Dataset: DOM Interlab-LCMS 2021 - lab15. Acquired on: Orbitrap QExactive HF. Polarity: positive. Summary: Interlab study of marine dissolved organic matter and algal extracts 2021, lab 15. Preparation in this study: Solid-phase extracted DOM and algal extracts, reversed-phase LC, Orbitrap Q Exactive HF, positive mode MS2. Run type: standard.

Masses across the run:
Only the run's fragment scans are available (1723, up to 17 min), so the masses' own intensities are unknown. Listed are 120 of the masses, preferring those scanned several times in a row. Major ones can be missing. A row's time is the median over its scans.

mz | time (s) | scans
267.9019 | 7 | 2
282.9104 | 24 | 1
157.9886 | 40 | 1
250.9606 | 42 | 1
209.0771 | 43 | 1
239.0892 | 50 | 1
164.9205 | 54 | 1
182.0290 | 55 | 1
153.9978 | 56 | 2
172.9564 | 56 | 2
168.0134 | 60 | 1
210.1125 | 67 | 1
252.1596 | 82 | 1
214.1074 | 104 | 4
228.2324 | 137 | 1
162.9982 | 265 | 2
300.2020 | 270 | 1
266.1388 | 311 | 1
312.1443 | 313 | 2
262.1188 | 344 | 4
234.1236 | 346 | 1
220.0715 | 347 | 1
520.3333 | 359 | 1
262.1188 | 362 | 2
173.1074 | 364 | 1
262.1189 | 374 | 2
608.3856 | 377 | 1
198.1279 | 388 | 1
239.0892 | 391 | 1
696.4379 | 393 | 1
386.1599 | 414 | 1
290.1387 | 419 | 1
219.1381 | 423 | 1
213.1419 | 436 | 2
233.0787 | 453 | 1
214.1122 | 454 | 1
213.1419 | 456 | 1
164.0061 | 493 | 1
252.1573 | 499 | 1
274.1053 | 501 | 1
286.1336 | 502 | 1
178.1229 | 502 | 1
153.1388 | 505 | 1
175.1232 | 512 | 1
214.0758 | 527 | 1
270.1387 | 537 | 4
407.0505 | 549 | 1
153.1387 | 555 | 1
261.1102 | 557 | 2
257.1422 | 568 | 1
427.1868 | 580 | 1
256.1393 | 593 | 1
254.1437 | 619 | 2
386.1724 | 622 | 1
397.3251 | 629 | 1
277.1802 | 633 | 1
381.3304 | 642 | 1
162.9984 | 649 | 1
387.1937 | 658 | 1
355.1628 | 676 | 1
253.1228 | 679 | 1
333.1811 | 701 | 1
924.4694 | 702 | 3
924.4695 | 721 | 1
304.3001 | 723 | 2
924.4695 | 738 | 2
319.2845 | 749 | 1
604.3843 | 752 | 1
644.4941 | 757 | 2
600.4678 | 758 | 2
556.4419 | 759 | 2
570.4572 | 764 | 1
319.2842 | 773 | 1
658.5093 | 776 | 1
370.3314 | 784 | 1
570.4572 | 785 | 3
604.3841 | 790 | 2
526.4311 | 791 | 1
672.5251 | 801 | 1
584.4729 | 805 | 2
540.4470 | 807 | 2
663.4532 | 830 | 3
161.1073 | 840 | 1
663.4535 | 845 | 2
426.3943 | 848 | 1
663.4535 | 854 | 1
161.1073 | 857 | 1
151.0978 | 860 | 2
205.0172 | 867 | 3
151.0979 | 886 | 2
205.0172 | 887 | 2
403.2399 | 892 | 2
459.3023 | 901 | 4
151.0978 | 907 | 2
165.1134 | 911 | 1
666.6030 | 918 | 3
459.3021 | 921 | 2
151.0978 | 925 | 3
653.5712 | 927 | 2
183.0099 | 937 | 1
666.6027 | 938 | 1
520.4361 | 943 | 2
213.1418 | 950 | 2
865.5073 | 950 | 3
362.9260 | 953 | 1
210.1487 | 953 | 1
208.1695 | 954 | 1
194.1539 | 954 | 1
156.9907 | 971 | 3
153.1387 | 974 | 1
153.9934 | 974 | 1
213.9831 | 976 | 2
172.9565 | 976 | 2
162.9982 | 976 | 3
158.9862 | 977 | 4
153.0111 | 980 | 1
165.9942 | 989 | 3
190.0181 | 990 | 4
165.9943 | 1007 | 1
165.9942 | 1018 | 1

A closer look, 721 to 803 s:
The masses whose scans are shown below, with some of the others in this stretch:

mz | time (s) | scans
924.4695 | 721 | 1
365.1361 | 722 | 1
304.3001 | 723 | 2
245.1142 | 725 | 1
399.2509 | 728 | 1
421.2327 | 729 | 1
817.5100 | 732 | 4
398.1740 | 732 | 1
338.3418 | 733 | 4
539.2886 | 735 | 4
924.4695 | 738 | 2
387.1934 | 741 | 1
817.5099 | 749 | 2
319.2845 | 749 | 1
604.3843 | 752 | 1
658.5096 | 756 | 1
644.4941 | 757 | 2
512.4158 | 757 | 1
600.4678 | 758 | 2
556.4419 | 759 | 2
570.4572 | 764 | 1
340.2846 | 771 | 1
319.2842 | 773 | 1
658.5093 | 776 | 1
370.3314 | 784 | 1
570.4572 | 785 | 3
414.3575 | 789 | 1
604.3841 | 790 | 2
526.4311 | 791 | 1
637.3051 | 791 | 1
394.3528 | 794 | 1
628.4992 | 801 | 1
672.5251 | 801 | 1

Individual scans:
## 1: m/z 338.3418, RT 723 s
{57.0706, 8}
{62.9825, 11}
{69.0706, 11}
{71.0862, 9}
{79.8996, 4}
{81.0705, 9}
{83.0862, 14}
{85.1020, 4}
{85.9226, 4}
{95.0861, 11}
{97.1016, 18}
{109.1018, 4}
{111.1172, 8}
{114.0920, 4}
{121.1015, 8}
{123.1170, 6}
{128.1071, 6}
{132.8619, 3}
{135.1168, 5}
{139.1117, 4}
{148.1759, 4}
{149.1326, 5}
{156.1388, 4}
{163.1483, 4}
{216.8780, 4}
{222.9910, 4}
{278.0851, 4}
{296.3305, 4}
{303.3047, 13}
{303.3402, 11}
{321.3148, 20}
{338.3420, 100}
Composition C22H44NO+; not identified further. Class: Fatty Acyls.
Annotated peaks: 338.3420 precursor; 303.3047 C22H39+ loss of H2O + NH3; 163.1483 C12H19+; 156.1388 C9H18NO+ loss of C13H26; 149.1326 C11H17+; 139.1117 C9H15O+ loss of C13H29N; 135.1168 C10H15+; 128.1071 C7H14NO+; 123.1170 C9H15+; 121.1015 C9H13+; 114.0920 C6H12NO+; 111.1172 C8H15+; 109.1018 C8H13+; 97.1016 C7H13+; 95.0861 C7H11+; 85.1020 C6H13+; 83.0862 C6H11+; 81.0705 C6H9+; 71.0862 C5H11+; 69.0706 C5H9+; 57.0706 C4H9+

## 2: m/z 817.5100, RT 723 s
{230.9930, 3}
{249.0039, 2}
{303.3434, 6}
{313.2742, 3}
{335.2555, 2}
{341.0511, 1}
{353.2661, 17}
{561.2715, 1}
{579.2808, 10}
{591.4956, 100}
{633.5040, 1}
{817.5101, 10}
A weak lead: SQDG 32:0, C41H78O12S, [M+Na]+.

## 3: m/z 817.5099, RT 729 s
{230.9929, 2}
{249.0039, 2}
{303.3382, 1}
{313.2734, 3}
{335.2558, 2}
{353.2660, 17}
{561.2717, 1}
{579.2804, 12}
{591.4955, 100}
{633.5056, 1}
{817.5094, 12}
A weak lead: SQDG 32:0, C41H78O12S, [M+Na]+.

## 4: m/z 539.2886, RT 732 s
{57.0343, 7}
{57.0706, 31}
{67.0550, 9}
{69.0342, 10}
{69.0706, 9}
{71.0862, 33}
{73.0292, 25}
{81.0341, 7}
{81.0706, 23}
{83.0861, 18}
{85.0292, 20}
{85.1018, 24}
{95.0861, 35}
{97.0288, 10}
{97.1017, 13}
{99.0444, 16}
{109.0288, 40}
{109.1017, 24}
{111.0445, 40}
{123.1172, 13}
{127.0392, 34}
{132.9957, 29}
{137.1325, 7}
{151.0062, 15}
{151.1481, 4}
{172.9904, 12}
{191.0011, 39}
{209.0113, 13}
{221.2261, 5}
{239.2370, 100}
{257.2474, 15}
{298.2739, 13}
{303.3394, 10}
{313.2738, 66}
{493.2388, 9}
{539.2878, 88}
Tentative composition C25H47O10S+.
Annotated peaks: 539.2878 precursor; 313.2738 C19H37O3+; 239.2370 C16H31O+; 191.0011 C6H7O5S+; 172.9904 C6H5O4S+; 151.1481 C11H19+; 151.0062 C4H7O4S+; 137.1325 C10H17+; 132.9957 C4H5O3S+; 127.0392 C6H7O3+; 123.1172 C9H15+; 111.0445 C6H7O2+; 109.1017 C8H13+; 109.0288 C6H5O2+; 99.0444 C5H7O2+; 97.1017 C7H13+; 97.0288 C5H5O2+; 95.0861 C7H11+; 85.1018 C6H13+; 85.0292 C4H5O2+; 83.0861 C6H11+; 81.0706 C6H9+; 81.0341 C5H5O+; 73.0292 C3H5O2+; 71.0862 C5H11+; 69.0706 C5H9+; 69.0342 C4H5O+; 67.0550 C5H7+; 57.0706 C4H9+; 57.0343 C3H5O+

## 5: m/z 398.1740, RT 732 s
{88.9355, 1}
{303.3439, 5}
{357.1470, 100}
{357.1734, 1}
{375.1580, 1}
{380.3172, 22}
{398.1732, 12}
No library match. Formula candidates: C24H25NNaO3+ 0.31.

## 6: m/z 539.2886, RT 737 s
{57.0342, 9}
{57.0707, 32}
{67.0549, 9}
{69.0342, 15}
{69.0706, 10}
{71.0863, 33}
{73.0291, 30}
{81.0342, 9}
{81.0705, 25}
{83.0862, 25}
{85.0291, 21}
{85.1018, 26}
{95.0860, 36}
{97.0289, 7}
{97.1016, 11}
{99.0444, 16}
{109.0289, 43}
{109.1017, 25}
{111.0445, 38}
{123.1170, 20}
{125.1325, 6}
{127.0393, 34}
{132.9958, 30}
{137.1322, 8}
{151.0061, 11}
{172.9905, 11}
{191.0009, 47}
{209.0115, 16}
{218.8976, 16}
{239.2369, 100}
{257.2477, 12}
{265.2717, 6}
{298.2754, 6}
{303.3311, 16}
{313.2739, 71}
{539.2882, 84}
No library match. Formula: undetermined. Fragments with one fitting formula: 127.0393 C6H7O3+, 125.1325 C9H17+, 123.1170 C9H15+, 111.0445 C6H7O2+, 109.1017 C8H13+, 109.0289 C6H5O2+, 99.0444 C5H7O2+, 97.1016 C7H13+, 97.0289 C5H5O2+, 95.0860 C7H11+, 85.1018 C6H13+, 85.0291 C4H5O2+, 83.0862 C6H11+, 81.0705 C6H9+, 81.0342 C5H5O+, 73.0291 C3H5O2+, 71.0863 C5H11+, 69.0706 C5H9+, 69.0342 C4H5O+, 67.0549 C5H7+, 57.0707 C4H9+, 57.0342 C3H5O+.

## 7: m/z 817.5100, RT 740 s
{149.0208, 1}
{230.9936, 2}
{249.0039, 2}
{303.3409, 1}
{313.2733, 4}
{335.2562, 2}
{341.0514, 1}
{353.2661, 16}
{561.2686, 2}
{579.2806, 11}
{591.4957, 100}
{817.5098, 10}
A weak lead: SQDG 32:0, C41H78O12S, [M+Na]+.

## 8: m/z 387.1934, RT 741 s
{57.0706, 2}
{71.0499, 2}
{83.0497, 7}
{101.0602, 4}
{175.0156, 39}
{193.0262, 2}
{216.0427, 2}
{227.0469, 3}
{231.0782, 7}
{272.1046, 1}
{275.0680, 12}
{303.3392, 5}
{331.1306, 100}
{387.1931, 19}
Tentative composition C21H27N2O5+.
Annotated peaks: 387.1931 precursor; 331.1306 C17H19N2O5+ loss of C4H8; 275.0680 C13H11N2O5+ loss of C8H16; 231.0782 C12H11N2O3+ loss of C9H16O2; 101.0602 C5H9O2+; 83.0497 C5H7O+

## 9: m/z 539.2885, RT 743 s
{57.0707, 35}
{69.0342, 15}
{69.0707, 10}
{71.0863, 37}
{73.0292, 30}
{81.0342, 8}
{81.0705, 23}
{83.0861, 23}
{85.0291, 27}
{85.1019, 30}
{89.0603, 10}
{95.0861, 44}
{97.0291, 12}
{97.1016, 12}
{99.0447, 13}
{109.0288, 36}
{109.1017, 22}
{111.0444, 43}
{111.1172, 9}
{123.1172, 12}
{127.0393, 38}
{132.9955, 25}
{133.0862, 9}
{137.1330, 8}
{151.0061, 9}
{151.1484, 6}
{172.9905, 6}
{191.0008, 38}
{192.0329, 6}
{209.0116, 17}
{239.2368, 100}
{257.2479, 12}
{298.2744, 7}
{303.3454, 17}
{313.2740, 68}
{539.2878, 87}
Tentative composition C25H47O10S+.
Annotated peaks: 539.2878 precursor; 313.2740 C19H37O3+; 257.2479 C16H33O2+; 209.0116 C6H9O6S+; 191.0008 C6H7O5S+; 172.9905 C6H5O4S+; 151.1484 C11H19+; 151.0061 C4H7O4S+; 137.1330 C10H17+; 133.0862 C6H13O3+; 132.9955 C4H5O3S+; 127.0393 C6H7O3+; 123.1172 C9H15+; 111.1172 C8H15+; 111.0444 C6H7O2+; 109.1017 C8H13+; 109.0288 C6H5O2+; 99.0447 C5H7O2+; 97.1016 C7H13+; 97.0291 C5H5O2+; 95.0861 C7H11+; 89.0603 C4H9O2+; 85.1019 C6H13+; 85.0291 C4H5O2+; 83.0861 C6H11+; 81.0705 C6H9+; 81.0342 C5H5O+; 73.0292 C3H5O2+; 71.0863 C5H11+; 69.0707 C5H9+; 69.0342 C4H5O+; 57.0707 C4H9+

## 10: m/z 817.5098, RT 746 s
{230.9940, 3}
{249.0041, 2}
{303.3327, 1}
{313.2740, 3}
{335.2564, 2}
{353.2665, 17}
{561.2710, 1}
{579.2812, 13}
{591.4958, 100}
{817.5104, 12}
A weak lead: SQDG 32:0, C41H78O12S, [M+Na]+.
Annotated peaks: 817.5104 precursor; 579.2812 C25H48NaO11S+; 353.2665 C19H38NaO4+

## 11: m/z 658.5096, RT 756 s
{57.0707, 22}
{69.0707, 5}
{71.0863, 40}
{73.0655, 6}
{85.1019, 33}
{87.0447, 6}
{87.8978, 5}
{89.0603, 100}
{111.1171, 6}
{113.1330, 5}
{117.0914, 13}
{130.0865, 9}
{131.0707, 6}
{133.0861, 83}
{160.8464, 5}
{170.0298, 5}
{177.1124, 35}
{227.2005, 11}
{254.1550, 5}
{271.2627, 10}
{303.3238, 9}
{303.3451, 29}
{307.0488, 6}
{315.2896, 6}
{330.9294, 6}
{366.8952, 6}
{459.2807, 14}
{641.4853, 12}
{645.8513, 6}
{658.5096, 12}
Composition C33H72NO11+; not identified further. Class: Organooxygen compounds.
Annotated peaks: 658.5096 precursor; 641.4853 C33H69O11+ loss of NH3; 459.2807 C20H43O11+ loss of C13H29N; 315.2896 C19H39O3+; 254.1550 C17H20NO+; 177.1124 C8H17O4+; 170.0298 C3H8NO7+; 133.0861 C6H13O3+; 131.0707 C6H11O3+; 117.0914 C6H13O2+; 113.1330 C8H17+; 111.1171 C8H15+; 89.0603 C4H9O2+; 87.0447 C4H7O2+; 85.1019 C6H13+; 73.0655 C4H9O+; 71.0863 C5H11+; 69.0707 C5H9+; 57.0707 C4H9+

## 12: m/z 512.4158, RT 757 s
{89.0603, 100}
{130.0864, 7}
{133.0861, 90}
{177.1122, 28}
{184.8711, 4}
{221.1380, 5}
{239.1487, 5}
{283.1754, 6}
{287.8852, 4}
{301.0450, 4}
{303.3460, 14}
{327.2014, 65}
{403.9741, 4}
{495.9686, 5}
Likely formula C26H54O8 ([M+NH4]+, ion C26H58NO8+). Class: Organooxygen compounds.
Annotated peaks: 283.1754 C12H27O7+; 177.1122 C8H17O4+; 133.0861 C6H13O3+; 89.0603 C4H9O2+

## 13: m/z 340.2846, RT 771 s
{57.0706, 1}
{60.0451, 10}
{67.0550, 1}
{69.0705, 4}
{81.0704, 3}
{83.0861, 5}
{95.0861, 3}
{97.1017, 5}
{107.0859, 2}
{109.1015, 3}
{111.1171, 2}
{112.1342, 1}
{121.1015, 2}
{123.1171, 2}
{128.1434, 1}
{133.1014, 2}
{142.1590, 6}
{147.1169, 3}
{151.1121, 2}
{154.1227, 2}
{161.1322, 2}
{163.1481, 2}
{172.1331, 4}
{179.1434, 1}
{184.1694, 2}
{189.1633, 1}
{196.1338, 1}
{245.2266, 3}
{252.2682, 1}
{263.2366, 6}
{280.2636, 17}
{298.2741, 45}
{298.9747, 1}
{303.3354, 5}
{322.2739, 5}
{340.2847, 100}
Composition C20H38NO3+; not identified further.
Annotated peaks: 340.2847 precursor; 298.2741 C18H36NO2+ loss of C2H2O; 280.2636 C18H34NO+ loss of C2H4O2; 245.2266 C18H29+; 172.1331 C9H18NO2+ loss of C11H20O; 147.1169 C11H15+; 142.1590 C9H20N+ loss of C11H18O3; 133.1014 C10H13+; 123.1171 C9H15+; 109.1015 C8H13+; 107.0859 C8H11+; 97.1017 C7H13+; 95.0861 C7H11+; 83.0861 C6H11+; 81.0704 C6H9+; 69.0705 C5H9+; 60.0451 C2H6NO+

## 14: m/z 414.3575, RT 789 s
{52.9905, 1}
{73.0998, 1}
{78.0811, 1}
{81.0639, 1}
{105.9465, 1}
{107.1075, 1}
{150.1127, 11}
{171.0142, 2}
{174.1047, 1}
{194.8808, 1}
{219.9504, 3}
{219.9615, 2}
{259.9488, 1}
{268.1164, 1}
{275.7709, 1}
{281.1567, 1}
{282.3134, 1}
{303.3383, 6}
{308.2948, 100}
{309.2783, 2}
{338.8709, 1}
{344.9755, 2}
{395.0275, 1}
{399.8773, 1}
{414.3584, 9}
Composition C24H48NO4+; not identified further. Class: Carboxylic acids and derivatives.
Annotated peaks: 414.3584 precursor; 308.2948 C20H38NO+ loss of C4H10O3; 150.1127 C6H16NO3+

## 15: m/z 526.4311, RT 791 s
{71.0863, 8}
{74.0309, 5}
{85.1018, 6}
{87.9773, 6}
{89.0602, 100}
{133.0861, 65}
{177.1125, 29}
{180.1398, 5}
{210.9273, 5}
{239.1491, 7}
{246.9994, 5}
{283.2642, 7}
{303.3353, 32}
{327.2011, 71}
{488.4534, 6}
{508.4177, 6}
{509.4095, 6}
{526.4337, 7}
Likely formula C27H56O8 ([M+NH4]+, ion C27H60NO8+). Class: Organooxygen compounds.
Possible structures for C27H56O8 [M+NH4]+ (probability): CCCCCCCCCCCCCOCCOCCOCCOCCOCCOCCOCCO: 0.19; CCCCCCCCCCCC(C)OCCOCCOCCOCCOCCOCCOCCO (in silico): 0.10; something else: 0.71
Annotated peaks: 526.4337 precursor; 283.2642 C18H35O2+; 239.1491 C10H23O6+; 180.1398 C11H18NO+; 85.1018 C6H13+; 71.0863 C5H11+

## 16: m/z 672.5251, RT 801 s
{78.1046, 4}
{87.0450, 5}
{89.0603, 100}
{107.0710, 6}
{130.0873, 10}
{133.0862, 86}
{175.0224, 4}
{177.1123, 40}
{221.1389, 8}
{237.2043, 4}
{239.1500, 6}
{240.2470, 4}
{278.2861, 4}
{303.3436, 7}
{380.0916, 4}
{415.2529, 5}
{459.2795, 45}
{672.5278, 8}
Likely formula C34H70O11 ([M+NH4]+, ion C34H74NO11+). Class: Organooxygen compounds.
Possible structures for C34H70O11 [M+NH4]+ (probability): CCCCCCCCCCCCCCOCCOCCOCCOCCOCCOCCOCCOCCOCCOCCO: 0.28; CCCCCCCCCCCCC(C)OCCOCCOCCOCCOCCOCCOCCOCCOCCOCCO (in silico): 0.05; something else: 0.67
Annotated peaks: 672.5278 precursor; 239.1500 C10H23O6+; 221.1389 C10H21O5+; 177.1123 C8H17O4+; 133.0862 C6H13O3+; 107.0710 C4H11O3+; 89.0603 C4H9O2+; 87.0450 C4H7O2+

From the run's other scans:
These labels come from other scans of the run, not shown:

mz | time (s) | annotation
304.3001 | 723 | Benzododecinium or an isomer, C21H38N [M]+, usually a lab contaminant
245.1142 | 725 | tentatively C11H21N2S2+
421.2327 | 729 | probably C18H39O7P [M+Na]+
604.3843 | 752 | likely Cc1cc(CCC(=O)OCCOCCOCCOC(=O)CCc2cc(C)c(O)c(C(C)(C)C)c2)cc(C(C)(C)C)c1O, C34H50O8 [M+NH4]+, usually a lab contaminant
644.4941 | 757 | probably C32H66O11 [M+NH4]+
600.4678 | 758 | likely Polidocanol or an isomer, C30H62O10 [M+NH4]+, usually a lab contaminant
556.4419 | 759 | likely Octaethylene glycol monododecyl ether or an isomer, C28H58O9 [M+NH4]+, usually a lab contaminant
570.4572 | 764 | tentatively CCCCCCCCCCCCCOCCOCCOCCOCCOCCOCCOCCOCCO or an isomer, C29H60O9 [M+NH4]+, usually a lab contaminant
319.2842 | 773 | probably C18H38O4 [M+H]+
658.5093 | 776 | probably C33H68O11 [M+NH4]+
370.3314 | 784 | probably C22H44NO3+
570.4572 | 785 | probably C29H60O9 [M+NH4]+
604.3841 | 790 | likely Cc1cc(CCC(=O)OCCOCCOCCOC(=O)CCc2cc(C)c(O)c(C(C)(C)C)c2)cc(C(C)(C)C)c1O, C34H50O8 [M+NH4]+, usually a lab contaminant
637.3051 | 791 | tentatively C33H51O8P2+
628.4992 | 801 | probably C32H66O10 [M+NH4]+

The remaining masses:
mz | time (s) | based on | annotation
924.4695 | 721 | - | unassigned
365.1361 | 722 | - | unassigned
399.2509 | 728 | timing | probably [M+H]+ of the molecule that gives 421.2327 (C18H39O7P)
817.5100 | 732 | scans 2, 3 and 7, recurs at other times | tentatively SQDG 32:0, C41H78O12S [M+Na]+ (perhaps background, or a peak's tail)
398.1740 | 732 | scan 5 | unassigned
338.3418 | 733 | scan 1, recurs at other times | C22H44NO+ (perhaps background, or a peak's tail)
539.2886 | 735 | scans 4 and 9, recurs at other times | tentatively C25H47O10S+ (perhaps background, or a peak's tail)
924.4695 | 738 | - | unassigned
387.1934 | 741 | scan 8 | tentatively C21H27N2O5+
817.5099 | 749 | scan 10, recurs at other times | tentatively SQDG 32:0, C41H78O12S [M+Na]+ (perhaps background, or a peak's tail)
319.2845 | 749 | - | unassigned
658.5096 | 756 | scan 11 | C33H72NO11+
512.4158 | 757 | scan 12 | probably C26H54O8 [M+NH4]+
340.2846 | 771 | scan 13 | C20H38NO3+
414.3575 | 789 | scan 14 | C24H48NO4+
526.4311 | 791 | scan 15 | probably C27H56O8 [M+NH4]+
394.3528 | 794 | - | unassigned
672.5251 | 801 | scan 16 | probably C34H70O11 [M+NH4]+

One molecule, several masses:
- At 729 s, 2 masses probably come from one molecule, C18H39O7P: 421.2327 [M+Na]+ and 399.2509 [M+H]+.